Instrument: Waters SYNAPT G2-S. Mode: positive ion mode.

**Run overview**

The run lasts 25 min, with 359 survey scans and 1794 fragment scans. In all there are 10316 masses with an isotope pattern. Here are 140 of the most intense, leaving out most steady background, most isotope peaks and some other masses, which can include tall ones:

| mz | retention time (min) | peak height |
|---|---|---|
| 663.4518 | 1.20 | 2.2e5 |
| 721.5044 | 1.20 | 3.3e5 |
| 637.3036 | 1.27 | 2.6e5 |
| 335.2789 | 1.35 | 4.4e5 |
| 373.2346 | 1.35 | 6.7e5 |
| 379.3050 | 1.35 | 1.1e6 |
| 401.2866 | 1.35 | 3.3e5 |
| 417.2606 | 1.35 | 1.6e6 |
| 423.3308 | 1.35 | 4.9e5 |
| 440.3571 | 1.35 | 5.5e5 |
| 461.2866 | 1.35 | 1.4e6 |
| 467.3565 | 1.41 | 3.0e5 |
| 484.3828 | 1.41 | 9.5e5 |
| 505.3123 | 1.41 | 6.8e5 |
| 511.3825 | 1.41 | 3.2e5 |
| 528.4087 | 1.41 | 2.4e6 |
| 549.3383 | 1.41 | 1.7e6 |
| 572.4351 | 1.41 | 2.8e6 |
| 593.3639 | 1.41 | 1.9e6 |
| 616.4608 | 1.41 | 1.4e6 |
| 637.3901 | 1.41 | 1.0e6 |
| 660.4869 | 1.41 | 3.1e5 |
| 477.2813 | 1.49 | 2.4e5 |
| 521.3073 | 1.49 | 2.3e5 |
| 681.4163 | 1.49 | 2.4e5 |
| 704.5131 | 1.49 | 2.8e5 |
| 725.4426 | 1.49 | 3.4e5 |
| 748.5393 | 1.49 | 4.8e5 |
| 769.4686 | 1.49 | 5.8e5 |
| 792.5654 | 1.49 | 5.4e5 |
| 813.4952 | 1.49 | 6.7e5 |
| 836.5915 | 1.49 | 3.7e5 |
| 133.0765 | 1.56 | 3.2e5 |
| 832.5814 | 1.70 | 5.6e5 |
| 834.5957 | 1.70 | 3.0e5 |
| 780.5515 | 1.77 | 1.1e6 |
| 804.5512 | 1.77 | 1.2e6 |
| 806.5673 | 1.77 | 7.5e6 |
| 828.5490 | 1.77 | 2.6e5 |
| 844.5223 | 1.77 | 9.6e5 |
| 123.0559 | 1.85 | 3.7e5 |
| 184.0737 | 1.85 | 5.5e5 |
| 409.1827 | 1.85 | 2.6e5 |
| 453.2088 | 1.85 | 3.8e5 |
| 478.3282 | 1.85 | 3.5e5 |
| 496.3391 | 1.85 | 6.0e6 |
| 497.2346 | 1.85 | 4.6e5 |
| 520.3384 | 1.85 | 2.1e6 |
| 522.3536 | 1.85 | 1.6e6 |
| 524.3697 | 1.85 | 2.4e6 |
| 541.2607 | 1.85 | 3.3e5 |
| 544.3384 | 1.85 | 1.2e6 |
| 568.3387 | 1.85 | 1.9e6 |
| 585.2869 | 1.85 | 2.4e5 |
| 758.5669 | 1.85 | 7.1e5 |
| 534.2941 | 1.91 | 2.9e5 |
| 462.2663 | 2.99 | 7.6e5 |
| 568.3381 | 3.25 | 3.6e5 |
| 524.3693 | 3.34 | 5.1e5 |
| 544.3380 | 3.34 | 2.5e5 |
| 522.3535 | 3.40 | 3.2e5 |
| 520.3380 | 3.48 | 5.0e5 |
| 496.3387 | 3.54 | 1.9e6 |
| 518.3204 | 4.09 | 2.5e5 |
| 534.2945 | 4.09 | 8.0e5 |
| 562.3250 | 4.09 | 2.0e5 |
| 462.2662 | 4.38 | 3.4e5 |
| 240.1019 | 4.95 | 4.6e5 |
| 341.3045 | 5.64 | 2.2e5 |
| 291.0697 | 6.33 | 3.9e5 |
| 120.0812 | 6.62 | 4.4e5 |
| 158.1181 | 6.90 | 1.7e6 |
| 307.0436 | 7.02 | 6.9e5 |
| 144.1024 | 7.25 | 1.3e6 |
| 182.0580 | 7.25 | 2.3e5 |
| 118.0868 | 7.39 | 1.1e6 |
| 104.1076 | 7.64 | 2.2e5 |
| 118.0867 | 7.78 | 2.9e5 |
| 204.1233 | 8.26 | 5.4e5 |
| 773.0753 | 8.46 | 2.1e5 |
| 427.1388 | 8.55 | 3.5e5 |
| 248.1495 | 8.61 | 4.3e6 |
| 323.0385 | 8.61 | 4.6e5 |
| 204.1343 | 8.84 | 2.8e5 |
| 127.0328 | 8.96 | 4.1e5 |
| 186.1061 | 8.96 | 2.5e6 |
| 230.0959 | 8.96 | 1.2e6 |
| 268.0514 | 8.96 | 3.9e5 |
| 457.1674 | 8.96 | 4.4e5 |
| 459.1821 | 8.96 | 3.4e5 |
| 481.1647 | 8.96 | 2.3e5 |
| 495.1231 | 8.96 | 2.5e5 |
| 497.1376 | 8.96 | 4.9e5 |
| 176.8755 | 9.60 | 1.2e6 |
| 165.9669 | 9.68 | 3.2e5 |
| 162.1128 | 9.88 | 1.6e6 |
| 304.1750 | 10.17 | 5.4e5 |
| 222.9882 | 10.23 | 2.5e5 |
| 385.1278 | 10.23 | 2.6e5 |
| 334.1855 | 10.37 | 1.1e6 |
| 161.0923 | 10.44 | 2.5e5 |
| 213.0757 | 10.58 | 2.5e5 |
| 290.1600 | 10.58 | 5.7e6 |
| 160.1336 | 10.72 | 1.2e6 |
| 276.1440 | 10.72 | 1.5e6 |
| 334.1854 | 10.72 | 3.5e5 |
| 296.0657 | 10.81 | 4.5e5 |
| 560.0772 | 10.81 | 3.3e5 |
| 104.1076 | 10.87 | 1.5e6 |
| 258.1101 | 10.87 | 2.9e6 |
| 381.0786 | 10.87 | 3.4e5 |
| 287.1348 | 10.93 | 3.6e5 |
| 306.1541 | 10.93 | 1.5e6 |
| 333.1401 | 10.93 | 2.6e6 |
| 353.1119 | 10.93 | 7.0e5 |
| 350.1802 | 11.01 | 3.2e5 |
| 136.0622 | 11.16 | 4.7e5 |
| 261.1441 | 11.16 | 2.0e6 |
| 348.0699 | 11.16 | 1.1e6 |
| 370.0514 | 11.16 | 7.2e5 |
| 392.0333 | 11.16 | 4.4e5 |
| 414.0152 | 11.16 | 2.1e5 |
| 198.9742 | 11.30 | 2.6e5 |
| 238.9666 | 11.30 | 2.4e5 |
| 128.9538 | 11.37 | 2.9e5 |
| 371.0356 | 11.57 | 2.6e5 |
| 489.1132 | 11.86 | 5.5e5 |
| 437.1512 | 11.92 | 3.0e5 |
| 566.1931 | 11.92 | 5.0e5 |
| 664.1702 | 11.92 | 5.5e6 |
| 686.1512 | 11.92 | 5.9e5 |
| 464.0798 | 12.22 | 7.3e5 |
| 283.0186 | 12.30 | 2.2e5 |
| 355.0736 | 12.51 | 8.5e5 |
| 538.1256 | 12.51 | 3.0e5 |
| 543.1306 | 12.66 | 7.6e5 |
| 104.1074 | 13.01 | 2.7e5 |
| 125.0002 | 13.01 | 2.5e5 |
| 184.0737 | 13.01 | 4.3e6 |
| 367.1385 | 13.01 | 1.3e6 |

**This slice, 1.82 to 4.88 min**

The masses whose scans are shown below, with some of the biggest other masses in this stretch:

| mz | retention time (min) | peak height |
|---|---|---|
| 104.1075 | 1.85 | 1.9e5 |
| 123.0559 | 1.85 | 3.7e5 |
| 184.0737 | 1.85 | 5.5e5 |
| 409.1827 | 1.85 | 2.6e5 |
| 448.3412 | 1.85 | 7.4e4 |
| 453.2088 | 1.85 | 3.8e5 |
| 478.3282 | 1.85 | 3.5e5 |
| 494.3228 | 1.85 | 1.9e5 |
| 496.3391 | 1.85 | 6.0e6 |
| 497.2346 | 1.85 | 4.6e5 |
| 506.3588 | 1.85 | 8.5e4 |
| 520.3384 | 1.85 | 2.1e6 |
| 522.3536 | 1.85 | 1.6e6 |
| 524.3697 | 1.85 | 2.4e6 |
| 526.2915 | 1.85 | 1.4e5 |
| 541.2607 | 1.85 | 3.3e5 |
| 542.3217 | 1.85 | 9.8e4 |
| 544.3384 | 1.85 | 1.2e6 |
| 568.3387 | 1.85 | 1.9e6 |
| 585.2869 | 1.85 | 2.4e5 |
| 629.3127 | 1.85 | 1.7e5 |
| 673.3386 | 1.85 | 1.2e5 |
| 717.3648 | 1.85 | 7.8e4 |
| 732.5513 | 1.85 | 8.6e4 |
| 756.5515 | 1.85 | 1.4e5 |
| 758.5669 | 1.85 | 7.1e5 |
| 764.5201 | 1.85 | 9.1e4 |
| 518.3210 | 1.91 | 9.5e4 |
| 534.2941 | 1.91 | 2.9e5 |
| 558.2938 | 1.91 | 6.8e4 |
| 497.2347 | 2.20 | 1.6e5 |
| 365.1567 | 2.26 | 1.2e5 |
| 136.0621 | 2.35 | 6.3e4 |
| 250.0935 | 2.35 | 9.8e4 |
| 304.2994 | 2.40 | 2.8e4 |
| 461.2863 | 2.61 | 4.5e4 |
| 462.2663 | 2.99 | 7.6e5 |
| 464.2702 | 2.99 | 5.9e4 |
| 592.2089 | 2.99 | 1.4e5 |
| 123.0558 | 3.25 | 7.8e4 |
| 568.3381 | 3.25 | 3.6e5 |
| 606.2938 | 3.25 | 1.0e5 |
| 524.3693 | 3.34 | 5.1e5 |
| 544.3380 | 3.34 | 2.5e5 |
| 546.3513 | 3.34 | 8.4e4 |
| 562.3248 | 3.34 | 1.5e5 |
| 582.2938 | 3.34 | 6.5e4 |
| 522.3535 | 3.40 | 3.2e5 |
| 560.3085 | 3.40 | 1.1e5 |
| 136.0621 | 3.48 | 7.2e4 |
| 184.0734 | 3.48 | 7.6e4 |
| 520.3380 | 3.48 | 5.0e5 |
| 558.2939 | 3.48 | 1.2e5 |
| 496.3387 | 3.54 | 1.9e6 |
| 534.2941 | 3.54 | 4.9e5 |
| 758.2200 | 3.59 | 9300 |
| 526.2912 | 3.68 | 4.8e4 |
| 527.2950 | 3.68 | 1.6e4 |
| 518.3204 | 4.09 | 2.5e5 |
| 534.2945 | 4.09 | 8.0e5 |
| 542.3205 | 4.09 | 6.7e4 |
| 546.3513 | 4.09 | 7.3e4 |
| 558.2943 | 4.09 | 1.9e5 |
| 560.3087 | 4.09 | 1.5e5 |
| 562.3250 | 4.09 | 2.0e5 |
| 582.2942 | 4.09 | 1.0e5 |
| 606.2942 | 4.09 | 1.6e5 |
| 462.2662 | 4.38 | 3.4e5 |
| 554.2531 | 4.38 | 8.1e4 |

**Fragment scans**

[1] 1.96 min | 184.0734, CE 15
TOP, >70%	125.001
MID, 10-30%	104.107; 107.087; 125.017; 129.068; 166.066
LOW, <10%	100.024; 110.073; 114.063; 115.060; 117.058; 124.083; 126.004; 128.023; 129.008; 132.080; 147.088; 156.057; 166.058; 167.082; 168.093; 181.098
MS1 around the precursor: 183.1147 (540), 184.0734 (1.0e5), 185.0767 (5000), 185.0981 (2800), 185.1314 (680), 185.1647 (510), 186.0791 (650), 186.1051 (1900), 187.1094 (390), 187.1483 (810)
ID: Composition C5H15NO4P+; not identified further. This scan alone may not settle the call.
Peaks:
- 104.107 C5H14NO+
- 125.001 C2H6O4P+

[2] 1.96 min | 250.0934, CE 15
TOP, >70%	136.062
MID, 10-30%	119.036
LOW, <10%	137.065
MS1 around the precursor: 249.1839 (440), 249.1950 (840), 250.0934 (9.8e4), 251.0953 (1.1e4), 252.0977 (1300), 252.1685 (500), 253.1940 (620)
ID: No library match. Ranked ion formulas (unconfirmed): C10H12N5O3+, score 0.64. If right, neutral C10H11N5O3, [M+H]+. Assuming C10H12N5O3+: assigned product ions: 136.062 C5H6N5+, 119.036 C5H3N4+.

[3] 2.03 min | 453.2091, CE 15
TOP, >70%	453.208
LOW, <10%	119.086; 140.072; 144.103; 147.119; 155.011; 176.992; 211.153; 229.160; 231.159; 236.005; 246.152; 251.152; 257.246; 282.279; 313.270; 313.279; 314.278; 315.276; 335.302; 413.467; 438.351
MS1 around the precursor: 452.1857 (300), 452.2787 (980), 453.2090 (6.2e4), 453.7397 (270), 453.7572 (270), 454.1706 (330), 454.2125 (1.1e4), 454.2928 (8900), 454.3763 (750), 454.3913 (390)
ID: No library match. Formula: undetermined. Low-mass fragments fit 144.103 C7H14NO2+, 119.086 C9H11+.

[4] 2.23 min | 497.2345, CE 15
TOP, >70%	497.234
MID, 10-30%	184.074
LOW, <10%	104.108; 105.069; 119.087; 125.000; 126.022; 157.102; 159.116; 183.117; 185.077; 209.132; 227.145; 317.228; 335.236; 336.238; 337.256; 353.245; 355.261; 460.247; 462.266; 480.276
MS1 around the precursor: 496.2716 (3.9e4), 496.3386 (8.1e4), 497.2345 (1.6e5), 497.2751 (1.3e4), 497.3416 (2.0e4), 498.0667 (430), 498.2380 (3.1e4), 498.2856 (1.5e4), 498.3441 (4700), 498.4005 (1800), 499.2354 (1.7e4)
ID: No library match. Formula: undetermined. Low-mass fragments fit 157.102 C12H13+, 104.108 C5H14NO+. Often a marker: 104.108 (choline); isomers are possible.

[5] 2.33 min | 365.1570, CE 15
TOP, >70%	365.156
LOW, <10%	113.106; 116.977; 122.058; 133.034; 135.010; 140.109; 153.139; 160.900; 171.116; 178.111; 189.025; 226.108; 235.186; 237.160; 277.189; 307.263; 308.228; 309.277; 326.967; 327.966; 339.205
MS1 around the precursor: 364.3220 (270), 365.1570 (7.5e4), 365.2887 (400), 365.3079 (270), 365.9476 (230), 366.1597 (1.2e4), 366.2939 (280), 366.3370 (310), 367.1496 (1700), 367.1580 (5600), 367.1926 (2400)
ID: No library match. Formula: undetermined. Low-mass fragments fit 153.139 C9H17N2+.

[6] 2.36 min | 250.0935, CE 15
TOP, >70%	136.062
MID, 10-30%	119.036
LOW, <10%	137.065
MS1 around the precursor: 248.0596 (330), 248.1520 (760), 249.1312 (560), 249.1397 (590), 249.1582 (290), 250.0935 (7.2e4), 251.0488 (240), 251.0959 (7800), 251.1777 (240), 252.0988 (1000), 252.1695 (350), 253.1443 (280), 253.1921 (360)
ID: Composition C10H12N5O3+; not identified further. This scan alone may not settle the call.
Peaks:
- 119.036 C5H3N4+
- 136.062 C5H6N5+

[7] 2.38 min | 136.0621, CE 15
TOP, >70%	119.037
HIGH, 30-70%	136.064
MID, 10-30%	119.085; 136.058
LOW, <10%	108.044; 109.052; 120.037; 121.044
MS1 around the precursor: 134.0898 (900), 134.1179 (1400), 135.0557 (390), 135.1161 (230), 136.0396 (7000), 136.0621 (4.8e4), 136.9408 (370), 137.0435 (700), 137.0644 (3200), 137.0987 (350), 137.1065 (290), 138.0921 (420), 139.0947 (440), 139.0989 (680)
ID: Composition C5H6N5+; not identified further. Likely class: Imidazopyrimidines. This scan alone may not settle the call.
Peaks:
- 119.037 C5H3N4+

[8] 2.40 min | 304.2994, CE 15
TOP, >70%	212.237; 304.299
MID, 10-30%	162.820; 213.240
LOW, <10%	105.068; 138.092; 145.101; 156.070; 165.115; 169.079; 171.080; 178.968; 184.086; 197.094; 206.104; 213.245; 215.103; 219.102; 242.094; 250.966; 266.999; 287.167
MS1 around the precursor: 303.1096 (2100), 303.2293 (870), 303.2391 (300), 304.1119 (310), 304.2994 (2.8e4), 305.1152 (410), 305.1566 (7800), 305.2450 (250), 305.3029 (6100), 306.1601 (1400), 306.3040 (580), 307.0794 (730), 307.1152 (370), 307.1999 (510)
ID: Composition C21H38N+; not identified further.

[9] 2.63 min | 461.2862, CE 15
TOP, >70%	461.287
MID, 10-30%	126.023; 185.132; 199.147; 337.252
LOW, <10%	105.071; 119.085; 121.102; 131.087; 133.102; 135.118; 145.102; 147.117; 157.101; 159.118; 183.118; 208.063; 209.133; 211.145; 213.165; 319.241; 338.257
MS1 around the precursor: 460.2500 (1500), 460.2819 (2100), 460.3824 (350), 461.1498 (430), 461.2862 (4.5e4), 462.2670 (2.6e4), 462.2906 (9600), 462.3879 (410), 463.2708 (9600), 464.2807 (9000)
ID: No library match. Formula: undetermined. Low-mass fragments fit 157.101 C12H13+, 147.117 C11H15+, 145.102 C11H13+, 135.118 C10H15+, 133.102 C10H13+, 131.087 C10H11+, 121.102 C9H13+, 105.071 C8H9+.

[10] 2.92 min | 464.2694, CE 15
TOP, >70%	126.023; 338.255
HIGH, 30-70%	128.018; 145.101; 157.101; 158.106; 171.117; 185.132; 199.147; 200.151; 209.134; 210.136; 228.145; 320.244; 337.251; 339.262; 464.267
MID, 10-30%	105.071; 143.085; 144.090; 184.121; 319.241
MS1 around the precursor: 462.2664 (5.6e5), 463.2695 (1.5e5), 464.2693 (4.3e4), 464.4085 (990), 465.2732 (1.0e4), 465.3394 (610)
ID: Tentative composition C28H38N3OS+. This scan alone may not settle the call.

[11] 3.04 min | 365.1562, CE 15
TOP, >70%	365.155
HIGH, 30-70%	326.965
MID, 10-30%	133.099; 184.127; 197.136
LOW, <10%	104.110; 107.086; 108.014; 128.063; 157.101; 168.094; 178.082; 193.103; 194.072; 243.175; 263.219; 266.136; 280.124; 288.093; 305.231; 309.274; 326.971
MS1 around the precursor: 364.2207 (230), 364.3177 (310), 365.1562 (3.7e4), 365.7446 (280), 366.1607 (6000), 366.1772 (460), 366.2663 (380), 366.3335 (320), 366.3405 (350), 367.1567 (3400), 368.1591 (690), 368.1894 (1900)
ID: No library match. Formula: undetermined. Low-mass fragments fit 107.086 C8H11+.

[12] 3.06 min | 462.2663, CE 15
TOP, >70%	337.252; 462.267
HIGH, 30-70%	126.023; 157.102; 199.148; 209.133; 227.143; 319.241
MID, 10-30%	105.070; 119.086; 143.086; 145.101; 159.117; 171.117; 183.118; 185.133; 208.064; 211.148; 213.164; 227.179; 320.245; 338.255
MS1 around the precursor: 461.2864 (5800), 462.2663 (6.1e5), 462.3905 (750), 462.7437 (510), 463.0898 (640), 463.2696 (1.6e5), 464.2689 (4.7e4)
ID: Tentative composition C26H40NO4S+.
Peaks:
- 105.070 C8H9+
- 119.086 C9H11+
- 126.023 C2H8NO3S+
- 143.086 C11H11+
- 145.101 C11H13+
- 157.102 C12H13+
- 159.117 C12H15+
- 171.117 C13H15+
- 183.118 C14H15+
- 185.133 C14H17+
- 199.148 C15H19+
- 208.064 C7H14NO4S+
- 209.133 C16H17+
- 211.148 C16H19+
- 213.164 C16H21+
- 227.143 C16H19O+
- 227.179 C17H23+
- 337.252 C24H33O+
- 462.267 precursor

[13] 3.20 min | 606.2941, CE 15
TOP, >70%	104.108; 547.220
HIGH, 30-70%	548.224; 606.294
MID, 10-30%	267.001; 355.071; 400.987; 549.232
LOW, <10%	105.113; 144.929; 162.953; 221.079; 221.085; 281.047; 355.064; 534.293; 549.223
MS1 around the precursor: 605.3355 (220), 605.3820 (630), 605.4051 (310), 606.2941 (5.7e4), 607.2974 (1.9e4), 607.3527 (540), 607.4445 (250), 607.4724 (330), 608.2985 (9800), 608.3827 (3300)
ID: Composition C30H50KNO7P+; not identified further. Another ion of the same compound would help confirm this.

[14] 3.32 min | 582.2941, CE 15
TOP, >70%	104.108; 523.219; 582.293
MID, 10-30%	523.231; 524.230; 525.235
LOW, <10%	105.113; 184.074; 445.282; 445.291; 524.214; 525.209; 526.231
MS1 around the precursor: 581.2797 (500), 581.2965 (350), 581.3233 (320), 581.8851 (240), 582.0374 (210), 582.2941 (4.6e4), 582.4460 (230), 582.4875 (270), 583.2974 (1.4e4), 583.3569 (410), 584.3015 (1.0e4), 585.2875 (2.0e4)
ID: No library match. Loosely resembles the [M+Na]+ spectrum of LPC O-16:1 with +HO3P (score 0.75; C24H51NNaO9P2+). Formula: undetermined. Low-mass fragments fit 104.108 C5H14NO+. Often a marker: 104.108 (choline); isomers are possible.

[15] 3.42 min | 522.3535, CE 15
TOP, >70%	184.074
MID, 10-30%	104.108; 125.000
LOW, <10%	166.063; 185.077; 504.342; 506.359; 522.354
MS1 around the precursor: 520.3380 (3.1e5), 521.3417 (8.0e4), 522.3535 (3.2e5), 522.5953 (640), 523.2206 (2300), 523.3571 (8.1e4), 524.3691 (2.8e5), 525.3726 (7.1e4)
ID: Lipid: LPC 18:1 (C26H52NO7P, [M+H]+).
Peaks:
- 104.108 C5H14NO+
- 125.000 C2H6O4P+
- 166.063 C5H13NO3P+
- 184.074 C5H15NO4P+
- 522.354 precursor

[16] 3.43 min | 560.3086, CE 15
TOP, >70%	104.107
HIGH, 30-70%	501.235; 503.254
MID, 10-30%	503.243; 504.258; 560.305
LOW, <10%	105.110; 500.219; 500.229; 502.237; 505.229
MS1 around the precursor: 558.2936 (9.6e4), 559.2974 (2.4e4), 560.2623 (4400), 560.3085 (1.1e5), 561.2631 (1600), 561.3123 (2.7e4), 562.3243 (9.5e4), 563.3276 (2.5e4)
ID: Elutes with scan 15, and together they fit one molecule, C26H52NO7P, as [M+H]+ there and [M+K]+ here. Probably LPC 18:1, C26H52NO7P, as [M+K]+. Another ion of the same compound would help confirm this.
Peaks:
- 104.107 C5H14NO+
- 503.254 C23H45KO7P+

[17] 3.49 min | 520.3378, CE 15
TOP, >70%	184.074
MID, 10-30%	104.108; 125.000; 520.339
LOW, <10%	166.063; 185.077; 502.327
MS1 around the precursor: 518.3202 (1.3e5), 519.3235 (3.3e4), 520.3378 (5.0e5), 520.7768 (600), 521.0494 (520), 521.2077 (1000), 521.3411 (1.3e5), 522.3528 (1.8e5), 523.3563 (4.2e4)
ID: lysophosphatidylcholine; LPC 18:2; C26H50NO7P; [M+H]+.
Peaks:
- 104.108 C5H14NO+
- 125.000 C2H6O4P+
- 184.074 C5H15NO4P+
- 520.339 precursor

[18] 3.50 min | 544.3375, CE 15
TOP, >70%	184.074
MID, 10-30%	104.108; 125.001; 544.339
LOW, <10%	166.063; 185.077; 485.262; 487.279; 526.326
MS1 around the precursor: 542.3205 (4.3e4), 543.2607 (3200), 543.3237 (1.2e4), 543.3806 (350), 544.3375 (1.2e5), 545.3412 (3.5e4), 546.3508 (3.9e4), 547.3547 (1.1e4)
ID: Tentative composition C26H52NNaO7P+. Likely class: Glycerophospholipids. Another ion of the same compound would help confirm this.
Peaks:
- 104.108 C5H14NO+
- 487.279 C23H45NaO7P+
- 526.326 C26H50NNaO6P+
- 544.339 precursor

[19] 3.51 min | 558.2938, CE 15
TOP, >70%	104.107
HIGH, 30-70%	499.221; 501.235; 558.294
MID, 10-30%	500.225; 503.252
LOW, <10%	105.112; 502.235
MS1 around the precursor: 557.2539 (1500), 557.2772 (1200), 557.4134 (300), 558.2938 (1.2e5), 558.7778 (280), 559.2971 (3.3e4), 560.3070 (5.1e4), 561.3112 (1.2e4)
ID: Elutes with scan 17, and the two masses fit one molecule, C26H50NO7P, as [M+H]+ there and [M+K]+ here. Probably LPC 18:2, C26H50NO7P, as [M+K]+. Another ion of the same compound would help confirm this.
Peaks:
- 104.107 C5H14NO+
- 499.221 C23H41KO7P+
- 502.235 C22H42KNO7P+
- 558.294 precursor

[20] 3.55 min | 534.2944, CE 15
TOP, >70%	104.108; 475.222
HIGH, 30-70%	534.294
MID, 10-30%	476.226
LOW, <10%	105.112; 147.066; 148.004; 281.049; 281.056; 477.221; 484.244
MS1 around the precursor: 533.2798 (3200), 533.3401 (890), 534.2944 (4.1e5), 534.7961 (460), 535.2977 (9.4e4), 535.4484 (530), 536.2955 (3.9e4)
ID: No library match. Ranked ion formulas (unconfirmed): C22H50NO9P2+, score 0.24. Low-mass fragments fit 104.108 C5H14NO+. Often a marker: 104.108 (choline); isomers are possible.

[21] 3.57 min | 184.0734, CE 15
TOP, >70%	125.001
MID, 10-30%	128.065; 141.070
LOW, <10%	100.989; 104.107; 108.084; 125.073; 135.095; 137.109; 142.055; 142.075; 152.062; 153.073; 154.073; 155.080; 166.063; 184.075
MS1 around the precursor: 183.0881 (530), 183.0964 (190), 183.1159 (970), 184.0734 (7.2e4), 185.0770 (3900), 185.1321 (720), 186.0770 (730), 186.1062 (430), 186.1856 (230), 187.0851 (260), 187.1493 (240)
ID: Tentative composition C5H15NO4P+. Likely class: Organonitrogen compounds. May be an in-source fragment.
Peaks:
- 104.107 C5H14NO+
- 125.001 C2H6O4P+
- 184.075 precursor

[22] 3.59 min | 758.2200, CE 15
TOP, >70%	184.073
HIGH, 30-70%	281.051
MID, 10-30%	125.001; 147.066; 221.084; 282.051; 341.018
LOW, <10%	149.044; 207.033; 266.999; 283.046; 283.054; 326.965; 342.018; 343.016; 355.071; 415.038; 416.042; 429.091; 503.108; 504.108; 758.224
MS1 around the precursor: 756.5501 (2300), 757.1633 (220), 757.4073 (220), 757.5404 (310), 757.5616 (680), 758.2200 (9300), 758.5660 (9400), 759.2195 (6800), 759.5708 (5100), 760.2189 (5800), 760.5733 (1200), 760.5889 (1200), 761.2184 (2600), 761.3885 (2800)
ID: Reads as siloxane background ion. This scan alone may not settle the call. The spectrum may be mixed.

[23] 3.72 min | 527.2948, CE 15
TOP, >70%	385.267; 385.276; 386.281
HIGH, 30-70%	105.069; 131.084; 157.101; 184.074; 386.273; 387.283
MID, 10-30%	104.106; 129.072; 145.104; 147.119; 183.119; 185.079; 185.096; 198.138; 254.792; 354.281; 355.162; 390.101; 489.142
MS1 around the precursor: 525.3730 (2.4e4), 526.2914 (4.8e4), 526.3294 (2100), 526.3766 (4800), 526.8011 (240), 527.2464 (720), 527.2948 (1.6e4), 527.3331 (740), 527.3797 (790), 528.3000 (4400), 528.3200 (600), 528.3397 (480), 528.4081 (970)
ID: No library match. Formula: undetermined. Low-mass fragments fit 157.101 C12H13+, 105.069 C8H9+.

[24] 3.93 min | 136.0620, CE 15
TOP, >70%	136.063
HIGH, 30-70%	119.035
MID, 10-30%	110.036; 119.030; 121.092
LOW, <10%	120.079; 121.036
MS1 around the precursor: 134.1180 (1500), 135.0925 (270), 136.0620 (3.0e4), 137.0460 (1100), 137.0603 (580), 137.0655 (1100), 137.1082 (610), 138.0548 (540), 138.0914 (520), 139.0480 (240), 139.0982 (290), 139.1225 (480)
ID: Tentative composition C5H6N5+.
Peaks:
- 119.035 C5H3N4+
- 136.063 precursor

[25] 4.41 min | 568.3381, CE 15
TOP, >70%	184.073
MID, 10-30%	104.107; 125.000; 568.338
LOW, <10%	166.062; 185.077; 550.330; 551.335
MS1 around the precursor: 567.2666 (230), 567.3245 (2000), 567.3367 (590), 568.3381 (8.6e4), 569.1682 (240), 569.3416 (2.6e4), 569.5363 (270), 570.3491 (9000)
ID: Lipid: LPC 22:6 (C30H50NO7P, [M+H]+).
Peaks:
- 104.107 C5H14NO+
- 125.000 C2H6O4P+
- 184.073 C5H15NO4P+
- 550.330 C30H49NO6P+
- 568.338 precursor

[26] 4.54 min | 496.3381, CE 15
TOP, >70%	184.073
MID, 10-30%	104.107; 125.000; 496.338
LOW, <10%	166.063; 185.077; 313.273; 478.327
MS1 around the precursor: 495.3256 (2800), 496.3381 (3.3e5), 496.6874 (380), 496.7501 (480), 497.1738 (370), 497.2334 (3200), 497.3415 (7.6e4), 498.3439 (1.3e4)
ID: LPC 16:0, C24H50NO7P, [M+H]+; lysophosphatidylcholine by its class-specific fragments.
Peaks:
- 104.107 C5H14NO+
- 125.000 C2H6O4P+
- 166.063 C5H13NO3P+
- 184.073 C5H15NO4P+
- 496.338 precursor

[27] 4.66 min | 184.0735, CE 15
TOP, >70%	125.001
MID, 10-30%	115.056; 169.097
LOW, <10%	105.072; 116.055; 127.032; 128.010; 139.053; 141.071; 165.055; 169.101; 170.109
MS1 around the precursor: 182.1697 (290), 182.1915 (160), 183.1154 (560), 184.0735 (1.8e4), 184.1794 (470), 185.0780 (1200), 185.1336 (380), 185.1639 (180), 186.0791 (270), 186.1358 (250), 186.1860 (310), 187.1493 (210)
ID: Composition C5H15NO4P+; not identified further. May be an in-source fragment.
Peaks:
- 125.001 C2H6O4P+
- 139.053 C4H12O3P+

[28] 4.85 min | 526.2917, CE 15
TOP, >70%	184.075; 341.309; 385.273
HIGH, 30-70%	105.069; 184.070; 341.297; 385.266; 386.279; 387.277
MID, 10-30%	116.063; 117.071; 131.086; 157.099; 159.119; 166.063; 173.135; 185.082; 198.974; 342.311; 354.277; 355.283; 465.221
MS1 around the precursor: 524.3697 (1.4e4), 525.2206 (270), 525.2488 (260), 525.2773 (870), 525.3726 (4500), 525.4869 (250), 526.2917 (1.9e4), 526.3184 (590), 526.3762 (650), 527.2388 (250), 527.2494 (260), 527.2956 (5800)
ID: Tentative composition C27H45NO7P+.

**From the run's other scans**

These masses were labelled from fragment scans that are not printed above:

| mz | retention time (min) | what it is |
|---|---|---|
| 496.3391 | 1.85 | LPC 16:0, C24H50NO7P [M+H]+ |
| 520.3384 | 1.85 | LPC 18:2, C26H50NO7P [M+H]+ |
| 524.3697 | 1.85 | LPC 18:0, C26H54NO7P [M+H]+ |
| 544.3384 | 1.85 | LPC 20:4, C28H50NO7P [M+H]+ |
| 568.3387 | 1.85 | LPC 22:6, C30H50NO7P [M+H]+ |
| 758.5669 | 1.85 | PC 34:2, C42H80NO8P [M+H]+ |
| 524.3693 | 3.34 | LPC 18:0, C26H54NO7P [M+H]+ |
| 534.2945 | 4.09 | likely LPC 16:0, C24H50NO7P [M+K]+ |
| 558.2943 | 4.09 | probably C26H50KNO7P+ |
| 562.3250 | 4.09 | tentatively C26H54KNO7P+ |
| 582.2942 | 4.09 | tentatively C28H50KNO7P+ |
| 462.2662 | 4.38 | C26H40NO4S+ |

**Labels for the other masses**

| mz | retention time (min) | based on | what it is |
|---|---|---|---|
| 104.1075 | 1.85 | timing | probably an in-source fragment of the molecule that gives 184.0737 (C5H15NO4P+) |
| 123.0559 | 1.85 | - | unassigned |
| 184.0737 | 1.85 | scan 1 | probably C5H15NO4P+ |
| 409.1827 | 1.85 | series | probably an ethoxylated polymer, in a series 44.026 Da apart in neutral mass |
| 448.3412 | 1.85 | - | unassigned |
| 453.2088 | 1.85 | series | probably an ethoxylated polymer, in a series 44.026 Da apart in neutral mass |
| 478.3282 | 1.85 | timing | probably [M+H-H2O]+ of the molecule that gives 496.3391 (LPC 16:0) |
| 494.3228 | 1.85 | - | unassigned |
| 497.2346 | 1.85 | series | probably an ethoxylated polymer, in a series 44.026 Da apart in neutral mass |
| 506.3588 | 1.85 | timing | probably [M+H-H2O]+ of the molecule that gives 524.3697 (LPC 18:0) |
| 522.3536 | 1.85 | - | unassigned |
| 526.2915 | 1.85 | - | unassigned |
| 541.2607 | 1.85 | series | probably an ethoxylated polymer, in a series 44.026 Da apart in neutral mass |
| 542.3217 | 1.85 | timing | probably [M+Na]+ of the molecule that gives 520.3384 (LPC 18:2) |
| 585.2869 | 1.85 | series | probably an ethoxylated polymer, in a series 44.026 Da apart in neutral mass |
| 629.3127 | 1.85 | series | probably an ethoxylated polymer, in a series 44.026 Da apart in neutral mass |
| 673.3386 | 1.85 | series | probably an ethoxylated polymer, in a series 44.026 Da apart in neutral mass |
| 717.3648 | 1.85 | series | probably an ethoxylated polymer, in a series 44.026 Da apart in neutral mass |
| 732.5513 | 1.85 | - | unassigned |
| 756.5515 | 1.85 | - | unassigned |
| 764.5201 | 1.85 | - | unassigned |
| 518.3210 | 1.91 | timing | probably [M+Na]+ of the molecule that gives 496.3391 (LPC 16:0) |
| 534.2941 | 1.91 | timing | probably [M+K]+ of the molecule that gives 496.3391 (LPC 16:0) |
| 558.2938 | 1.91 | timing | probably [M+K]+ of the molecule that gives 520.3384 (LPC 18:2) |
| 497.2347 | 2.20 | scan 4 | unassigned |
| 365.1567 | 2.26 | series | probably an ethoxylated polymer, in a series 44.026 Da apart in neutral mass |
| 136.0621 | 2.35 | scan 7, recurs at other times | probably C5H6N5+ (perhaps background, or a peak's tail) |
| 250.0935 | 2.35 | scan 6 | probably C10H12N5O3+ |
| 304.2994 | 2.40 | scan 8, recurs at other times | probably C21H38N+ (perhaps background, or a peak's tail) |
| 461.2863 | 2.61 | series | probably an ethoxylated polymer, in a series 44.026 Da apart in neutral mass |
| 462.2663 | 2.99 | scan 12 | tentatively C26H40NO4S+ |
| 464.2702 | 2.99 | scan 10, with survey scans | probably an isotope peak of 462.2663, and not the ion that its scan alone suggests |
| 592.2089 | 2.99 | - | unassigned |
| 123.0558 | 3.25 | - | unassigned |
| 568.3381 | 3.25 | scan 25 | LPC 22:6, C30H50NO7P [M+H]+ |
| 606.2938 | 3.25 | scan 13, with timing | probably [M+K]+ of the molecule that gives 568.3381 (LPC 22:6) |
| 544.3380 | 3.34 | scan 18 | tentatively C26H52NNaO7P+ |
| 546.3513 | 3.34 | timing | probably [M+Na]+ of the molecule that gives 524.3693 (LPC 18:0) |
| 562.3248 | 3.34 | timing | probably [M+K]+ of the molecule that gives 524.3693 (LPC 18:0) |
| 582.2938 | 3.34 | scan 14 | unassigned |
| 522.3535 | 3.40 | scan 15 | LPC 18:1, C26H52NO7P [M+H]+ |
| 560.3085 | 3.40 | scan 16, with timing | probably [M+K]+ of the molecule that gives 522.3535 (LPC 18:1) |
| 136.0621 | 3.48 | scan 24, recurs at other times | tentatively C5H6N5+ (perhaps background, or a peak's tail) |
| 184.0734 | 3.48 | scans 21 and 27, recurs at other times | tentatively C5H15NO4P+ (perhaps background, or a peak's tail) |
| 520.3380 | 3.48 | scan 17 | LPC 18:2, C26H50NO7P [M+H]+ |
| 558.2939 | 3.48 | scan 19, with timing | probably [M+K]+ of the molecule that gives 520.3380 (LPC 18:2) |
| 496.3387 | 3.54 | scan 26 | LPC 16:0, C24H50NO7P [M+H]+ |
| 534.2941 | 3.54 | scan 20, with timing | probably [M+K]+ of the molecule that gives 496.3387 (LPC 16:0) |
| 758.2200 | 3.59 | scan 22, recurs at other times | probably a siloxane background ion (perhaps background, or a peak's tail) |
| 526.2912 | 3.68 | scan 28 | tentatively C27H45NO7P+ |
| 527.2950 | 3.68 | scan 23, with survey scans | probably an isotope peak of 526.2912 |
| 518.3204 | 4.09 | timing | probably [M+Na]+ of the molecule that gives 534.2945 (likely LPC 16:0) |
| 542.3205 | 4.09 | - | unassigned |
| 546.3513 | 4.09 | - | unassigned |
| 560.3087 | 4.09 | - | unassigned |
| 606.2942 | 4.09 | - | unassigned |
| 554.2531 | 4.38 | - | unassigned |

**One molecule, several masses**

- At 1.85 min, 4 masses probably come from one molecule, LPC 16:0 (C24H50NO7P): 496.3391 [M+H]+, 518.3210 [M+Na]+, 534.2941 [M+K]+ and 478.3282 [M+H-H2O]+.
- At 1.85 min, 2 masses probably come from one molecule, LPC 18:0 (C26H54NO7P): 524.3697 [M+H]+ and 506.3588 [M+H-H2O]+.
- At 1.85 min, 3 masses probably come from one molecule, LPC 18:2 (C26H50NO7P): 520.3384 [M+H]+, 542.3217 [M+Na]+ and 558.2938 [M+K]+.
- At 3.25 min, 2 masses probably come from one molecule, LPC 22:6 (C30H50NO7P): 568.3381 [M+H]+ and 606.2938 [M+K]+.
- At 3.34 min, 3 masses probably come from one molecule, LPC 18:0 (C26H54NO7P): 524.3693 [M+H]+, 546.3513 [M+Na]+ and 562.3248 [M+K]+.
- At 3.40 min, 2 masses probably come from one molecule, LPC 18:1 (C26H52NO7P): 522.3535 [M+H]+ and 560.3085 [M+K]+.
- At 3.48 min, 2 masses probably come from one molecule, LPC 18:2 (C26H50NO7P): 520.3380 [M+H]+ and 558.2939 [M+K]+.
- At 3.54 min, 2 masses probably come from one molecule, LPC 16:0 (C24H50NO7P): 496.3387 [M+H]+ and 534.2941 [M+K]+.
- At 4.09 min, 2 masses probably come from one molecule, likely LPC 16:0 (C24H50NO7P): 534.2945 [M+K]+ and 518.3204 [M+Na]+.